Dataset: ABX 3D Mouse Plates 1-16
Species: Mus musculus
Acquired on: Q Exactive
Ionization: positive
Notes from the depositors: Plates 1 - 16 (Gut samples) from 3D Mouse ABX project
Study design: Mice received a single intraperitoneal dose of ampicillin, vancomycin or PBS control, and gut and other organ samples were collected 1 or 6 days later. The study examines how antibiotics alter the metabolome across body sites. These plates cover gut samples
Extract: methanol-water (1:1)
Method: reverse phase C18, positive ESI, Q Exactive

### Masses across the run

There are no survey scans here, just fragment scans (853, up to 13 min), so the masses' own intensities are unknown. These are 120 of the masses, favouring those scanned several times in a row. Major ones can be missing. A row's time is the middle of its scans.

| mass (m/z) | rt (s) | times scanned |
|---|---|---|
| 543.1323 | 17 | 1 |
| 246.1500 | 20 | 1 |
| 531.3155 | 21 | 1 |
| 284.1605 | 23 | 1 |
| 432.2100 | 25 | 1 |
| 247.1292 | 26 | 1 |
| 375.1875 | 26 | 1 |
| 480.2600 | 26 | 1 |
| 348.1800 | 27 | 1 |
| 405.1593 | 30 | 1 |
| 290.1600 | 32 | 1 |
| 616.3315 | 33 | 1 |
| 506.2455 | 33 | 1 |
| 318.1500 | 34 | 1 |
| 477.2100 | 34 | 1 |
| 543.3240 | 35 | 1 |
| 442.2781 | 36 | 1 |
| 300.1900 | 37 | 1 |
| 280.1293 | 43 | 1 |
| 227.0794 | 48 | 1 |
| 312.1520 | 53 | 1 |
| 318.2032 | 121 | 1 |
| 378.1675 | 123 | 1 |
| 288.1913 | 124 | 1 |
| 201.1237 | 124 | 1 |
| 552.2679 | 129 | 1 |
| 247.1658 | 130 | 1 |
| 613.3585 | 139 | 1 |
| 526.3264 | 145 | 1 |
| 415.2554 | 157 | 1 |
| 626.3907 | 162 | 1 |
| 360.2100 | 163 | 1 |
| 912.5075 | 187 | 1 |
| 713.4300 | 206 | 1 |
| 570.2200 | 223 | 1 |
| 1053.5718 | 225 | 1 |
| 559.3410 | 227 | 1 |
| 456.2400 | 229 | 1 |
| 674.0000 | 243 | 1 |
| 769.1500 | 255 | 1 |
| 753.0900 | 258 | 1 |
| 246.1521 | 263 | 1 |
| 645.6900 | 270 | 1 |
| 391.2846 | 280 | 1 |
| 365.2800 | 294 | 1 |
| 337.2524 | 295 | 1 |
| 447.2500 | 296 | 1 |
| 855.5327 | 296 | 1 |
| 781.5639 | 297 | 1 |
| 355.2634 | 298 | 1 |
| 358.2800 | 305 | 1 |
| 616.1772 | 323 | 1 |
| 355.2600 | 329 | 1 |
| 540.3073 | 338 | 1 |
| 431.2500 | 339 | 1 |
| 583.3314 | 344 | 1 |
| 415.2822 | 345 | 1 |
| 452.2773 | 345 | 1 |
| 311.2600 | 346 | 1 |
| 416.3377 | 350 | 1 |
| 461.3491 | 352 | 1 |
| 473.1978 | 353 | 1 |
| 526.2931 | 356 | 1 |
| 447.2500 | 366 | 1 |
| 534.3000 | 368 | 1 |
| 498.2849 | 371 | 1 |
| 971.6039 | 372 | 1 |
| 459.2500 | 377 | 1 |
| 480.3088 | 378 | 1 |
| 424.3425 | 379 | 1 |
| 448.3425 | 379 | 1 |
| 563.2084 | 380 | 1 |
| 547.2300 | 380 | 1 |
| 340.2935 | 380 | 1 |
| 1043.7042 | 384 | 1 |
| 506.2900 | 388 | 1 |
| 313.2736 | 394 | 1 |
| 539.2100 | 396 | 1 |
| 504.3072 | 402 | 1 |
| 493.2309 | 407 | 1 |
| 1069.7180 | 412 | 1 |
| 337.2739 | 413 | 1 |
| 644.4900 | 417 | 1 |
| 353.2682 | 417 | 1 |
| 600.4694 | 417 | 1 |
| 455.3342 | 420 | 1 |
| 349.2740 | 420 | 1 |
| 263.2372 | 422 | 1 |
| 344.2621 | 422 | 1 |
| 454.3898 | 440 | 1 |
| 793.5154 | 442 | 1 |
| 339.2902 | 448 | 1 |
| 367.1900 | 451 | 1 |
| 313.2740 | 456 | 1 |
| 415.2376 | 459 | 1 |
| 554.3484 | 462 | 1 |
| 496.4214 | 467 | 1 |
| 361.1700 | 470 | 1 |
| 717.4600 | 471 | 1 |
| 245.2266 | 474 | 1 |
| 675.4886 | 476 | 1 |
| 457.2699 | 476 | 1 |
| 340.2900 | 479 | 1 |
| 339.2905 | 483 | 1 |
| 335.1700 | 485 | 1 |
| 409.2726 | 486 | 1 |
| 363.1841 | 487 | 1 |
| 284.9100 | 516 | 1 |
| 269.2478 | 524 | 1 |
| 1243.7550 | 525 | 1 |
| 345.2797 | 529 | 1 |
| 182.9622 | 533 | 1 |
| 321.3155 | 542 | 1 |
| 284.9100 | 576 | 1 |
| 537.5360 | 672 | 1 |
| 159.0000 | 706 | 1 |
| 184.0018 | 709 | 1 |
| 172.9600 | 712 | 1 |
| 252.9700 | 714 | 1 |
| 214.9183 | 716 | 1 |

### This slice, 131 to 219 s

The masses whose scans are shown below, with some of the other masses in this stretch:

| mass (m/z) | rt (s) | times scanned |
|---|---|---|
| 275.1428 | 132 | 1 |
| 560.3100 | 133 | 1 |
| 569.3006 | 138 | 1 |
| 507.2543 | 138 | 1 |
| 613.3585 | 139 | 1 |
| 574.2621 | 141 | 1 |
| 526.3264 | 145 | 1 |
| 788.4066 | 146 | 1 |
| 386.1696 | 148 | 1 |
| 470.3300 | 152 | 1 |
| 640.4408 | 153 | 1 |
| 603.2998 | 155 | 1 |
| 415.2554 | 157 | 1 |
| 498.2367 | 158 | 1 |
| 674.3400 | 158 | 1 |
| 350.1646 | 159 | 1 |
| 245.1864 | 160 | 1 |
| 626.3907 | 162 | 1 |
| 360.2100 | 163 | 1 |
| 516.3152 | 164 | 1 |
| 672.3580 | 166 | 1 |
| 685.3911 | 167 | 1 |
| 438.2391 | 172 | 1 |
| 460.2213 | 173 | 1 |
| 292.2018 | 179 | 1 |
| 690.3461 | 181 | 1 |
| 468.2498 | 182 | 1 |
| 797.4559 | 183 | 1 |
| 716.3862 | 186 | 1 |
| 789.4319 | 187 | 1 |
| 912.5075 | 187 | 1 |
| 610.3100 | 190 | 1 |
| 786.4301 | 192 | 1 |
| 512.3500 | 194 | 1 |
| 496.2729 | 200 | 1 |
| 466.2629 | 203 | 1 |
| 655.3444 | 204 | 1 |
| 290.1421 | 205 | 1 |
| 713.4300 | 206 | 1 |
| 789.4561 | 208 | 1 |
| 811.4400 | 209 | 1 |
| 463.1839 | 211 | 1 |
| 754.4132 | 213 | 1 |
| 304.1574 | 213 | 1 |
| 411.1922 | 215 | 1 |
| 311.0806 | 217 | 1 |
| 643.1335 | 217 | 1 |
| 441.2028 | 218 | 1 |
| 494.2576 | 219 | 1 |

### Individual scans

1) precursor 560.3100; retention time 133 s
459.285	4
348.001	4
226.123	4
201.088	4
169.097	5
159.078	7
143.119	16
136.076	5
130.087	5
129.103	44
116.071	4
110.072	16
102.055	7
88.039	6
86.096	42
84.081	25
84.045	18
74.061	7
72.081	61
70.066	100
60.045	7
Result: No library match. No confident formula. By mass alone: 143.119 C7H15N2O+, 129.103 C6H13N2O+, 102.055 C4H8NO2+, 88.039 C3H6NO2+, 86.096 C5H12N+, 84.081 C5H10N+, 84.045 C4H6NO+, 74.061 C3H8NO+, 72.081 C4H10N+, 70.066 C4H8N+, 60.045 C2H6NO+. Often a marker: 86.096 (leucine or isoleucine immonium), 84.081 (lysine or pipecolate immonium), 84.045 (glutamate or glutamine fragment); isomers are possible.

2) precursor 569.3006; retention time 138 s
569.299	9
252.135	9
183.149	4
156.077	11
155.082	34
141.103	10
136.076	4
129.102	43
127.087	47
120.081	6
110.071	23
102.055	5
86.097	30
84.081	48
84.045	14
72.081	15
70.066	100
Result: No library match. No confident formula. By mass alone: 156.077 C6H10N3O2+, 155.082 C7H11N2O2+, 141.103 C7H13N2O+, 129.102 C6H13N2O+, 127.087 C6H11N2O+, 120.081 C8H10N+, 110.071 C5H8N3+, 86.097 C5H12N+, 84.081 C5H10N+, 84.045 C4H6NO+, 72.081 C4H10N+, 70.066 C4H8N+. Often a marker: 110.071 (histidine immonium), 86.097 (leucine or isoleucine immonium), 84.081 (lysine or pipecolate immonium); isomers are possible.

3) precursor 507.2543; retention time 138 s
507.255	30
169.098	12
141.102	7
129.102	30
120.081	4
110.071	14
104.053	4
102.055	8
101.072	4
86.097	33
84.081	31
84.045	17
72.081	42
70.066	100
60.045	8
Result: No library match. No confident formula. By mass alone: 169.098 C8H13N2O2+, 129.102 C6H13N2O+, 110.071 C5H8N3+, 102.055 C4H8NO2+, 86.097 C5H12N+, 84.081 C5H10N+, 84.045 C4H6NO+, 72.081 C4H10N+, 70.066 C4H8N+, 60.045 C2H6NO+. Often a marker: 86.097 (leucine or isoleucine immonium), 84.081 (lysine or pipecolate immonium), 84.045 (glutamate or glutamine fragment); isomers are possible.

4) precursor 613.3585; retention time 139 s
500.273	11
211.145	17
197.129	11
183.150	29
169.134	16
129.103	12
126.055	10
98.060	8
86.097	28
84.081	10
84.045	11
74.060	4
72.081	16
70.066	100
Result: Likely formula C28H48N6O9 ([M+H]+, ion C28H49N6O9+).
Peaks:
  m/z 500.273 C22H38N5O8+
  m/z 211.145 C11H19N2O2+
  m/z 197.129 C10H17N2O2+
  m/z 183.150 C10H19N2O+
  m/z 169.134 C9H17N2O+
  m/z 129.103 C6H13N2O+
  m/z 126.055 C6H8NO2+
  m/z 98.060 C5H8NO+
  m/z 86.097 C5H12N+
  m/z 84.081 C5H10N+
  m/z 84.045 C4H6NO+
  m/z 74.060 C3H8NO+
  m/z 72.081 C4H10N+
  m/z 70.066 C4H8N+
Chance of each structure for C28H48N6O9 [M+H]+:
  CC(C)CC(N)C(=O)N1CCCC1C(=O)N1CCCC1C(=O)NC(C(=O)NC(C(=O)NC(CO)C(=O)O)C(C)O)C(C)C (in silico) (0.11)
  other (0.89)

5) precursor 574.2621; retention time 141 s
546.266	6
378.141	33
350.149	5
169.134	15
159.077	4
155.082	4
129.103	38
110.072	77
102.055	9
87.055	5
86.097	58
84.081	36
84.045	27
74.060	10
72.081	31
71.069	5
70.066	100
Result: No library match. Tentative formulas, best first: C25H40N3O12+ 0.15. By mass alone: 169.134 C9H17N2O+, 129.103 C6H13N2O+, 110.072 C5H8N3+, 102.055 C4H8NO2+, 86.097 C5H12N+, 84.081 C5H10N+, 84.045 C4H6NO+, 74.060 C3H8NO+, 72.081 C4H10N+, 70.066 C4H8N+. Often a marker: 110.072 (histidine immonium), 86.097 (leucine or isoleucine immonium), 84.081 (lysine or pipecolate immonium); isomers are possible.

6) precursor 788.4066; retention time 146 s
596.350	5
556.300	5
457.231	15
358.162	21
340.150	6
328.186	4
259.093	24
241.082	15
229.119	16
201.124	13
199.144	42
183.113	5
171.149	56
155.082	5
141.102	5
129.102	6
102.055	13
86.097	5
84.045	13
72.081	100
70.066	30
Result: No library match. No confident formula. By mass alone: 129.102 C6H13N2O+, 102.055 C4H8NO2+, 86.097 C5H12N+, 84.045 C4H6NO+, 72.081 C4H10N+, 70.066 C4H8N+. Often a marker: 70.066 (proline immonium); isomers are possible.

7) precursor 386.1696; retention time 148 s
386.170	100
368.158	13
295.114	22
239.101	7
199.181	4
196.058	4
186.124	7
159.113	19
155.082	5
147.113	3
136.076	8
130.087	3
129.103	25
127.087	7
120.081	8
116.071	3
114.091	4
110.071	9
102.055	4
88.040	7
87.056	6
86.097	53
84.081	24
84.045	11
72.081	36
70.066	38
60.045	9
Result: Best ion formula, uncertain: C20H24N3O5+. This ion alone may not settle the call.
Peaks:
  m/z 386.170 C20H24N3O5+ precursor
  m/z 186.124 C8H16N3O2+
  m/z 159.113 C7H15N2O2+
  m/z 155.082 C7H11N2O2+
  m/z 147.113 C6H15N2O2+
  m/z 136.076 C8H10NO+
  m/z 130.087 C6H12NO2+
  m/z 129.103 C6H13N2O+
  m/z 127.087 C6H11N2O+
  m/z 120.081 C8H10N+
  m/z 116.071 C5H10NO2+
  m/z 114.091 C6H12NO+
  m/z 110.071 C5H8N3+
  m/z 102.055 C4H8NO2+
  m/z 88.040 C3H6NO2+
  m/z 87.056 C3H7N2O+
  m/z 86.097 C5H12N+
  m/z 84.081 C5H10N+
  m/z 84.045 C4H6NO+
  m/z 72.081 C4H10N+
  m/z 70.066 C4H8N+
  m/z 60.045 C2H6NO+

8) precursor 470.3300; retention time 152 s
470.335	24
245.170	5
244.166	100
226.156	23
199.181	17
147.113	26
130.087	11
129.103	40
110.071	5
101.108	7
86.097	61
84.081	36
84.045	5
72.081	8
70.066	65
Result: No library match. No confident formula. By mass alone: 147.113 C6H15N2O2+, 130.087 C6H12NO2+, 129.103 C6H13N2O+, 101.108 C5H13N2+, 86.097 C5H12N+, 84.081 C5H10N+, 72.081 C4H10N+, 70.066 C4H8N+. Often a marker: 86.097 (leucine or isoleucine immonium), 84.081 (lysine or pipecolate immonium), 70.066 (proline immonium); isomers are possible.

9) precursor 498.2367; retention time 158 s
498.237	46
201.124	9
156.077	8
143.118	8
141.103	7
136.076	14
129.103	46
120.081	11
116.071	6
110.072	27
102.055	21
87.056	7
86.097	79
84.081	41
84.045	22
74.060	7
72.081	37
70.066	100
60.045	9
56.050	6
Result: Best ion formula, uncertain: C28H33N3NaO4+. This ion alone may not settle the call.
Peaks:
  m/z 498.237 C28H33N3NaO4+ precursor
  m/z 201.124 C9H17N2O3+
  m/z 156.077 C6H10N3O2+
  m/z 143.118 C7H15N2O+
  m/z 141.103 C7H13N2O+
  m/z 136.076 C8H10NO+
  m/z 129.103 C6H13N2O+
  m/z 120.081 C8H10N+
  m/z 116.071 C5H10NO2+
  m/z 110.072 C5H8N3+
  m/z 102.055 C4H8NO2+
  m/z 87.056 C3H7N2O+
  m/z 86.097 C5H12N+
  m/z 84.081 C5H10N+
  m/z 84.045 C4H6NO+
  m/z 74.060 C3H8NO+
  m/z 72.081 C4H10N+
  m/z 70.066 C4H8N+
  m/z 60.045 C2H6NO+
  m/z 56.050 C3H6N+

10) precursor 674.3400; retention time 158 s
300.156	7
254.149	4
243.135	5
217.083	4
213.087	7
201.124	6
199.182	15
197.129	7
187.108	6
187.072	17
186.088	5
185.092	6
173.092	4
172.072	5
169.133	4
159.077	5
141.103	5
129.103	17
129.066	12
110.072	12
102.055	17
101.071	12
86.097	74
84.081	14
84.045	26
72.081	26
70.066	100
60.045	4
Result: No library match. No confident formula. By mass alone: 141.103 C7H13N2O+, 129.103 C6H13N2O+, 129.066 C5H9N2O2+, 110.072 C5H8N3+, 102.055 C4H8NO2+, 101.071 C4H9N2O+, 86.097 C5H12N+, 84.081 C5H10N+, 84.045 C4H6NO+, 72.081 C4H10N+, 70.066 C4H8N+. Often a marker: 86.097 (leucine or isoleucine immonium), 84.045 (glutamate or glutamine fragment), 70.066 (proline immonium); isomers are possible.

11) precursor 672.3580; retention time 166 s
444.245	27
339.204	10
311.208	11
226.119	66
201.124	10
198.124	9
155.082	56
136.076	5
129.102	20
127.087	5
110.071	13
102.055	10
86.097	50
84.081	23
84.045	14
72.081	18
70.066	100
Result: Best ion formula, uncertain: C29H50N7O11+.
Peaks:
  m/z 339.204 C16H27N4O4+
  m/z 226.119 C10H16N3O3+
  m/z 201.124 C9H17N2O3+
  m/z 198.124 C9H16N3O2+
  m/z 155.082 C7H11N2O2+
  m/z 136.076 C8H10NO+
  m/z 129.102 C6H13N2O+
  m/z 127.087 C6H11N2O+
  m/z 110.071 C5H8N3+
  m/z 102.055 C4H8NO2+
  m/z 86.097 C5H12N+
  m/z 84.081 C5H10N+
  m/z 84.045 C4H6NO+
  m/z 72.081 C4H10N+
  m/z 70.066 C4H8N+

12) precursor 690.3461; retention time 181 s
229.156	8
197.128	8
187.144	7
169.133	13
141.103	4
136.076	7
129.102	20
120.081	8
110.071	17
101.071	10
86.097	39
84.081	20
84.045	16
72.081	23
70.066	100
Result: Composition C32H48N7O10+; not identified further. A better scan would help confirm this.
Peaks:
  m/z 229.156 C11H21N2O3+
  m/z 197.128 C10H17N2O2+
  m/z 187.144 C9H19N2O2+
  m/z 169.133 C9H17N2O+
  m/z 141.103 C7H13N2O+
  m/z 136.076 C8H10NO+
  m/z 129.102 C6H13N2O+
  m/z 120.081 C8H10N+
  m/z 110.071 C5H8N3+
  m/z 101.071 C4H9N2O+
  m/z 86.097 C5H12N+
  m/z 84.081 C5H10N+
  m/z 84.045 C4H6NO+
  m/z 72.081 C4H10N+
  m/z 70.066 C4H8N+

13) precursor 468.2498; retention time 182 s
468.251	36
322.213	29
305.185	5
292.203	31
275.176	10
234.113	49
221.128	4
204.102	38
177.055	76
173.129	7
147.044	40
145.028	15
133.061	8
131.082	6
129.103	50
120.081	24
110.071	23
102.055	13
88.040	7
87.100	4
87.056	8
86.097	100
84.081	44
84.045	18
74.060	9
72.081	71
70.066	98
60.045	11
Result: [M+H]+ of C26H33N3O5; a weak lead is COc1cc(C=CC(=O)N(CCCCN)CCCNC(=O)C=Cc2ccc(O)cc2)ccc1O or something close to it. Likely class: Cinnamic acids and derivatives.
Peaks:
  m/z 468.251 C26H34N3O5+ precursor
  m/z 322.213 C17H28N3O3+
  m/z 305.185 C17H25N2O3+
  m/z 292.203 C16H26N3O2+
  m/z 275.176 C16H23N2O2+
  m/z 234.113 C13H16NO3+
  m/z 221.128 C12H17N2O2+
  m/z 204.102 C12H14NO2+
  m/z 177.055 C10H9O3+
  m/z 173.129 C8H17N2O2+
  m/z 147.044 C9H7O2+
  m/z 145.028 C9H5O2+
  m/z 133.061 C4H9N2O3+
  m/z 131.082 C5H11N2O2+
  m/z 129.103 C6H13N2O+
  m/z 120.081 C8H10N+
  m/z 110.071 C5H8N3+
  m/z 102.055 C4H8NO2+
  m/z 88.040 C3H6NO2+
  m/z 87.056 C3H7N2O+
  m/z 86.097 C5H12N+
  m/z 84.081 C5H10N+
  m/z 84.045 C4H6NO+
  m/z 74.060 C3H8NO+
  m/z 72.081 C4H10N+
  m/z 70.066 C4H8N+
  m/z 60.045 C2H6NO+
Chance of each structure for C26H33N3O5 [M+H]+:
  COc1cc(C=CC(=O)N(CCCCN)CCCNC(=O)C=Cc2ccc(O)cc2)ccc1O (0.09)
  COc1cc(C=CC(=O)NCCCCNCCCNC(=O)C=Cc2ccc(O)cc2)ccc1O (0.07)
  COc1cc(C=CC(=O)NCCCN(CCCCN)C(=O)C=Cc2ccc(O)cc2)ccc1O (0.06)
  COc1cc(C=CC(=O)NCCCNCCCCNC(=O)C=Cc2ccc(O)cc2)ccc1O (0.06)
  other (0.72)

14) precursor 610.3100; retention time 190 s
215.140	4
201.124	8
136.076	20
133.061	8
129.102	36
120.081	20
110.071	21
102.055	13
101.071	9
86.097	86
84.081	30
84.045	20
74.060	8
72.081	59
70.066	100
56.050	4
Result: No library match. Tentative formulas, best first: C31H45N3NaO8+ 0.09. By mass alone: 136.076 C8H10NO+, 129.102 C6H13N2O+, 120.081 C8H10N+, 110.071 C5H8N3+, 102.055 C4H8NO2+, 101.071 C4H9N2O+, 86.097 C5H12N+, 84.081 C5H10N+, 84.045 C4H6NO+, 74.060 C3H8NO+, 72.081 C4H10N+, 70.066 C4H8N+. Often a marker: 136.076 (tyrosine immonium), 120.081 (phenylalanine immonium), 110.071 (histidine immonium); isomers are possible.

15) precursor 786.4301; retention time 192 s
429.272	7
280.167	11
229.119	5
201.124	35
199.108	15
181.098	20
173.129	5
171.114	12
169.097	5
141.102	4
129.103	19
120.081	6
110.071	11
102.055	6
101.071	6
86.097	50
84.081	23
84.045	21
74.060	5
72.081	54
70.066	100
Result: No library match. No confident formula. By mass alone: 129.103 C6H13N2O+, 120.081 C8H10N+, 110.071 C5H8N3+, 102.055 C4H8NO2+, 101.071 C4H9N2O+, 86.097 C5H12N+, 84.081 C5H10N+, 84.045 C4H6NO+, 72.081 C4H10N+, 70.066 C4H8N+. Often a marker: 86.097 (leucine or isoleucine immonium), 84.081 (lysine or pipecolate immonium), 84.045 (glutamate or glutamine fragment); isomers are possible.

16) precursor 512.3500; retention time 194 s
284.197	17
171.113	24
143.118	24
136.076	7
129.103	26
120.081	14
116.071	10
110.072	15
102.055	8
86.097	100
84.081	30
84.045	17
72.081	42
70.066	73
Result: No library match. Tentative formulas, best first: C30H46N3O4+ 0.09. By mass alone: 171.113 C8H15N2O2+, 143.118 C7H15N2O+, 136.076 C8H10NO+, 129.103 C6H13N2O+, 120.081 C8H10N+, 116.071 C5H10NO2+, 110.072 C5H8N3+, 102.055 C4H8NO2+, 86.097 C5H12N+, 84.081 C5H10N+, 84.045 C4H6NO+, 72.081 C4H10N+, 70.066 C4H8N+. Often a marker: 86.097 (leucine or isoleucine immonium), 84.081 (lysine or pipecolate immonium), 84.045 (glutamate or glutamine fragment); isomers are possible.

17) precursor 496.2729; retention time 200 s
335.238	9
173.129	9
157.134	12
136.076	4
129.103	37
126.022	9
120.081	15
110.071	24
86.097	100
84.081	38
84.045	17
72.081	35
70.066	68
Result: Likely formula C26H41NO6S ([M+H]+, ion C26H42NO6S+). Likely class: Steroids and steroid derivatives. A better scan would help confirm this.
Peaks:
  m/z 335.238 C24H31O+
  m/z 136.076 C8H10NO+
  m/z 126.022 C2H8NO3S+
  m/z 120.081 C8H10N+
  m/z 86.097 C5H12N+
  m/z 84.081 C5H10N+
  m/z 84.045 C4H6NO+
  m/z 72.081 C4H10N+
  m/z 70.066 C4H8N+

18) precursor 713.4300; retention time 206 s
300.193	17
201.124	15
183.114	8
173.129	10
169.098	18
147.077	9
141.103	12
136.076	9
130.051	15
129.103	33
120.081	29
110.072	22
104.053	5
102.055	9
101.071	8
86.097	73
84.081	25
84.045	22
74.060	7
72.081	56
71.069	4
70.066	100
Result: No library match. No confident formula. By mass alone: 173.129 C8H17N2O2+, 169.098 C8H13N2O2+, 147.077 C5H11N2O3+, 141.103 C7H13N2O+, 136.076 C8H10NO+, 130.051 C5H8NO3+, 129.103 C6H13N2O+, 120.081 C8H10N+, 110.072 C5H8N3+, 102.055 C4H8NO2+, 101.071 C4H9N2O+, 86.097 C5H12N+, 84.081 C5H10N+, 84.045 C4H6NO+, 74.060 C3H8NO+, 72.081 C4H10N+, 70.066 C4H8N+. Often a marker: 120.081 (phenylalanine immonium), 110.072 (histidine immonium), 86.097 (leucine or isoleucine immonium); isomers are possible.

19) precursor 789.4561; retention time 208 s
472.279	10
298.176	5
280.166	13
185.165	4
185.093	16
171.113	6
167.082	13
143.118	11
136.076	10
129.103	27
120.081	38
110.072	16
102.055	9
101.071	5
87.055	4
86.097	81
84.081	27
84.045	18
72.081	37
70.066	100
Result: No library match. No confident formula. By mass alone: 167.082 C8H11N2O2+, 143.118 C7H15N2O+, 136.076 C8H10NO+, 129.103 C6H13N2O+, 120.081 C8H10N+, 110.072 C5H8N3+, 102.055 C4H8NO2+, 86.097 C5H12N+, 84.081 C5H10N+, 84.045 C4H6NO+, 72.081 C4H10N+, 70.066 C4H8N+. Often a marker: 120.081 (phenylalanine immonium), 110.072 (histidine immonium), 86.097 (leucine or isoleucine immonium); isomers are possible.

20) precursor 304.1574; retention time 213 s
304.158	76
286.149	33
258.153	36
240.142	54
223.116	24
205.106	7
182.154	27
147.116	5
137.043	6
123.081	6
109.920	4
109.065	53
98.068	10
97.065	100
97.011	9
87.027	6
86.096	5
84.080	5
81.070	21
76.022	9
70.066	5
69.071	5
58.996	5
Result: Likely formula C14H25NO4S ([M+H]+, ion C14H26NO4S+). Likely class: Carboxylic acids and derivatives.
Peaks:
  m/z 304.158 C14H26NO4S+ precursor
  m/z 286.149 C14H24NO3S+ loss of H2O
  m/z 258.153 C13H24NO2S+ loss of CH2O2
  m/z 240.142 C13H22NOS+ loss of CH2O2 + H2O
  m/z 223.116 C13H19OS+
  m/z 205.106 C13H17S+
  m/z 182.154 C11H20NO+
  m/z 147.116 C11H15+
  m/z 137.043 C8H9S+
  m/z 123.081 C8H11O+
  m/z 109.065 C7H9O+
  m/z 97.065 C6H9O+
  m/z 97.011 C5H5S+
  m/z 87.027 C4H7S+
  m/z 86.096 C5H12N+
  m/z 84.080 C5H10N+
  m/z 81.070 C6H9+
  m/z 76.022 C2H6NS+
  m/z 70.066 C4H8N+
  m/z 69.071 C5H9+
  m/z 58.996 C2H3S+
Chance of each structure for C14H25NO4S [M+H]+:
  O=C(O)CCCCCCCCCC1NC(C(=O)O)CS1 (in silico) (0.16)
  other (0.84)

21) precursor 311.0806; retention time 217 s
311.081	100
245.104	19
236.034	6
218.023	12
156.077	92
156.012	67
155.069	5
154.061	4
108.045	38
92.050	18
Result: [M+H]+ of Sulfadimethoxine (C12H14N4O4S); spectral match. COc1cc(NS(=O)(=O)c2ccc(N)cc2)nc(OC)n1 Alternative with the same formula: Sulfadoxine (COc1ncnc(NS(=O)(=O)c2ccc(N)cc2)c1OC).
Peaks:
  m/z 311.081 C12H15N4O4S+ precursor
  m/z 245.104 C12H13N4O2+ loss of H2O2S
  m/z 218.023 C6H8N3O4S+ loss of C6H7N
  m/z 156.077 C6H10N3O2+
  m/z 156.012 C6H6NO2S+
  m/z 154.061 C6H8N3O2+
  m/z 108.045 C6H6NO+
  m/z 92.050 C6H6N+

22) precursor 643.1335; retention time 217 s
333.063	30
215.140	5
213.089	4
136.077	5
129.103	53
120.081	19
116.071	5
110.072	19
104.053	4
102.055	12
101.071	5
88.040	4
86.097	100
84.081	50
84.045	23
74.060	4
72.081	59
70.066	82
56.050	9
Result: Comes out with scan 21, and the two masses fit one molecule, C12H14N4O4S, as [M+H]+ there and [2M+Na]+ here. Tentatively Sulfadimethoxine, COc1cc(NS(=O)(=O)c2ccc(N)cc2)nc(OC)n1 (C12H14N4O4S, [2M+Na]+). This ion alone may not settle the call.
Peaks:
  m/z 136.077 C8H10NO+
  m/z 129.103 C6H13N2O+
  m/z 120.081 C8H10N+
  m/z 116.071 C5H10NO2+
  m/z 110.072 C5H8N3+
  m/z 104.053 C4H10NS+
  m/z 102.055 C4H8NO2+
  m/z 101.071 C4H9N2O+
  m/z 88.040 C3H6NO2+
  m/z 86.097 C5H12N+
  m/z 84.081 C5H10N+
  m/z 84.045 C4H6NO+
  m/z 74.060 C3H8NO+
  m/z 72.081 C4H10N+
  m/z 70.066 C4H8N+
  m/z 56.050 C3H6N+

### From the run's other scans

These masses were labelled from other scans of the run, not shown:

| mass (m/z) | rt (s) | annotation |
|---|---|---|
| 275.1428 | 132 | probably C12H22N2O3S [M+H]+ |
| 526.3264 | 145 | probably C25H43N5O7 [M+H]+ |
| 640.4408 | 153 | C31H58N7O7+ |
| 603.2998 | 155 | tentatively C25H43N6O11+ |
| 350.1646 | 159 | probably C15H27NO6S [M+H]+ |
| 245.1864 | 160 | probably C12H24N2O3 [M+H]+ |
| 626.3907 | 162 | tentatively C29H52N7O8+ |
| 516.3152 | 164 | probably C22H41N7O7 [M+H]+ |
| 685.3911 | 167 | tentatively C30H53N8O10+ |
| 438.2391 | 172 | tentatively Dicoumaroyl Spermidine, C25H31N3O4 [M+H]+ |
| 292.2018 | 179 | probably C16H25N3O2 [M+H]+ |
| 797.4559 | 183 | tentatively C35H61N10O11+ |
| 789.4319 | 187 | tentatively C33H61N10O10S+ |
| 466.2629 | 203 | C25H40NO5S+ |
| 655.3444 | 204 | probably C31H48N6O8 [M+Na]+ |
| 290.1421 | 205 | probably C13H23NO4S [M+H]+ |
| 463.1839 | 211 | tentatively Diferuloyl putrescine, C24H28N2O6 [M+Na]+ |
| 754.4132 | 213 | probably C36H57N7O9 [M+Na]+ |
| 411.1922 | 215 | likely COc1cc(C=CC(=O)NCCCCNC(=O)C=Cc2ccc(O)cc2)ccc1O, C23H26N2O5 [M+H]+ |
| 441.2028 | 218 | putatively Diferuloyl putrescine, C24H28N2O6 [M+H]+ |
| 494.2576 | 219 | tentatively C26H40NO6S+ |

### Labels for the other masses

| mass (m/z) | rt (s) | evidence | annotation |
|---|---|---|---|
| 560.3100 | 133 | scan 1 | not assigned |
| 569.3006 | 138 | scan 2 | not assigned |
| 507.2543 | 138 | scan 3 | not assigned |
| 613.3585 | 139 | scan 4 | probably C28H48N6O9 [M+H]+ |
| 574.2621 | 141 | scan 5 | not assigned |
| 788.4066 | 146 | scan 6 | not assigned |
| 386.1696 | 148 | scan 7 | tentatively C20H24N3O5+ |
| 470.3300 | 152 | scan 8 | not assigned |
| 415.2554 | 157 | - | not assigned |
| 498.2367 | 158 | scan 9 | tentatively C28H33N3NaO4+ |
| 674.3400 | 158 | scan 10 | not assigned |
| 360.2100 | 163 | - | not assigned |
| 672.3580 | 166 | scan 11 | tentatively C29H50N7O11+ |
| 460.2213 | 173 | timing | probably [M+Na]+ of the molecule that gives 438.2391 (tentatively Dicoumaroyl Spermidine) |
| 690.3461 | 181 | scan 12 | probably C32H48N7O10+ |
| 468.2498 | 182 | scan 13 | tentatively COc1cc(C=CC(=O)N(CCCCN)CCCNC(=O)C=Cc2ccc(O)cc2)ccc1O or an isomer, C26H33N3O5 [M+H]+ |
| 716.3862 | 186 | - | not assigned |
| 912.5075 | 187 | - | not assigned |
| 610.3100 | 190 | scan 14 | not assigned |
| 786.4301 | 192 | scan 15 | not assigned |
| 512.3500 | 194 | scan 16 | not assigned |
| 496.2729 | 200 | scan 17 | probably C26H41NO6S [M+H]+ |
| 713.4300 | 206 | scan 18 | not assigned |
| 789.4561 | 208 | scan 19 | not assigned |
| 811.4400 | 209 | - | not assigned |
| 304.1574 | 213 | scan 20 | probably C14H25NO4S [M+H]+ |
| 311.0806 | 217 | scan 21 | putatively Sulfadimethoxine or an isomer, C12H14N4O4S [M+H]+, often an added standard |
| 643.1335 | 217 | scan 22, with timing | probably [2M+Na]+ of the molecule that gives 311.0806 (putatively Sulfadimethoxine or an isomer), often an added standard |

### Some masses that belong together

- At 172 s, 2 masses probably come from one molecule, tentatively Dicoumaroyl Spermidine (C25H31N3O4): 438.2391 [M+H]+ and 460.2213 [M+Na]+.
- At 217 s, 2 masses probably come from one molecule, putatively Sulfadimethoxine or an isomer (C12H14N4O4S), often an added standard: 311.0806 [M+H]+ and 643.1335 [2M+Na]+.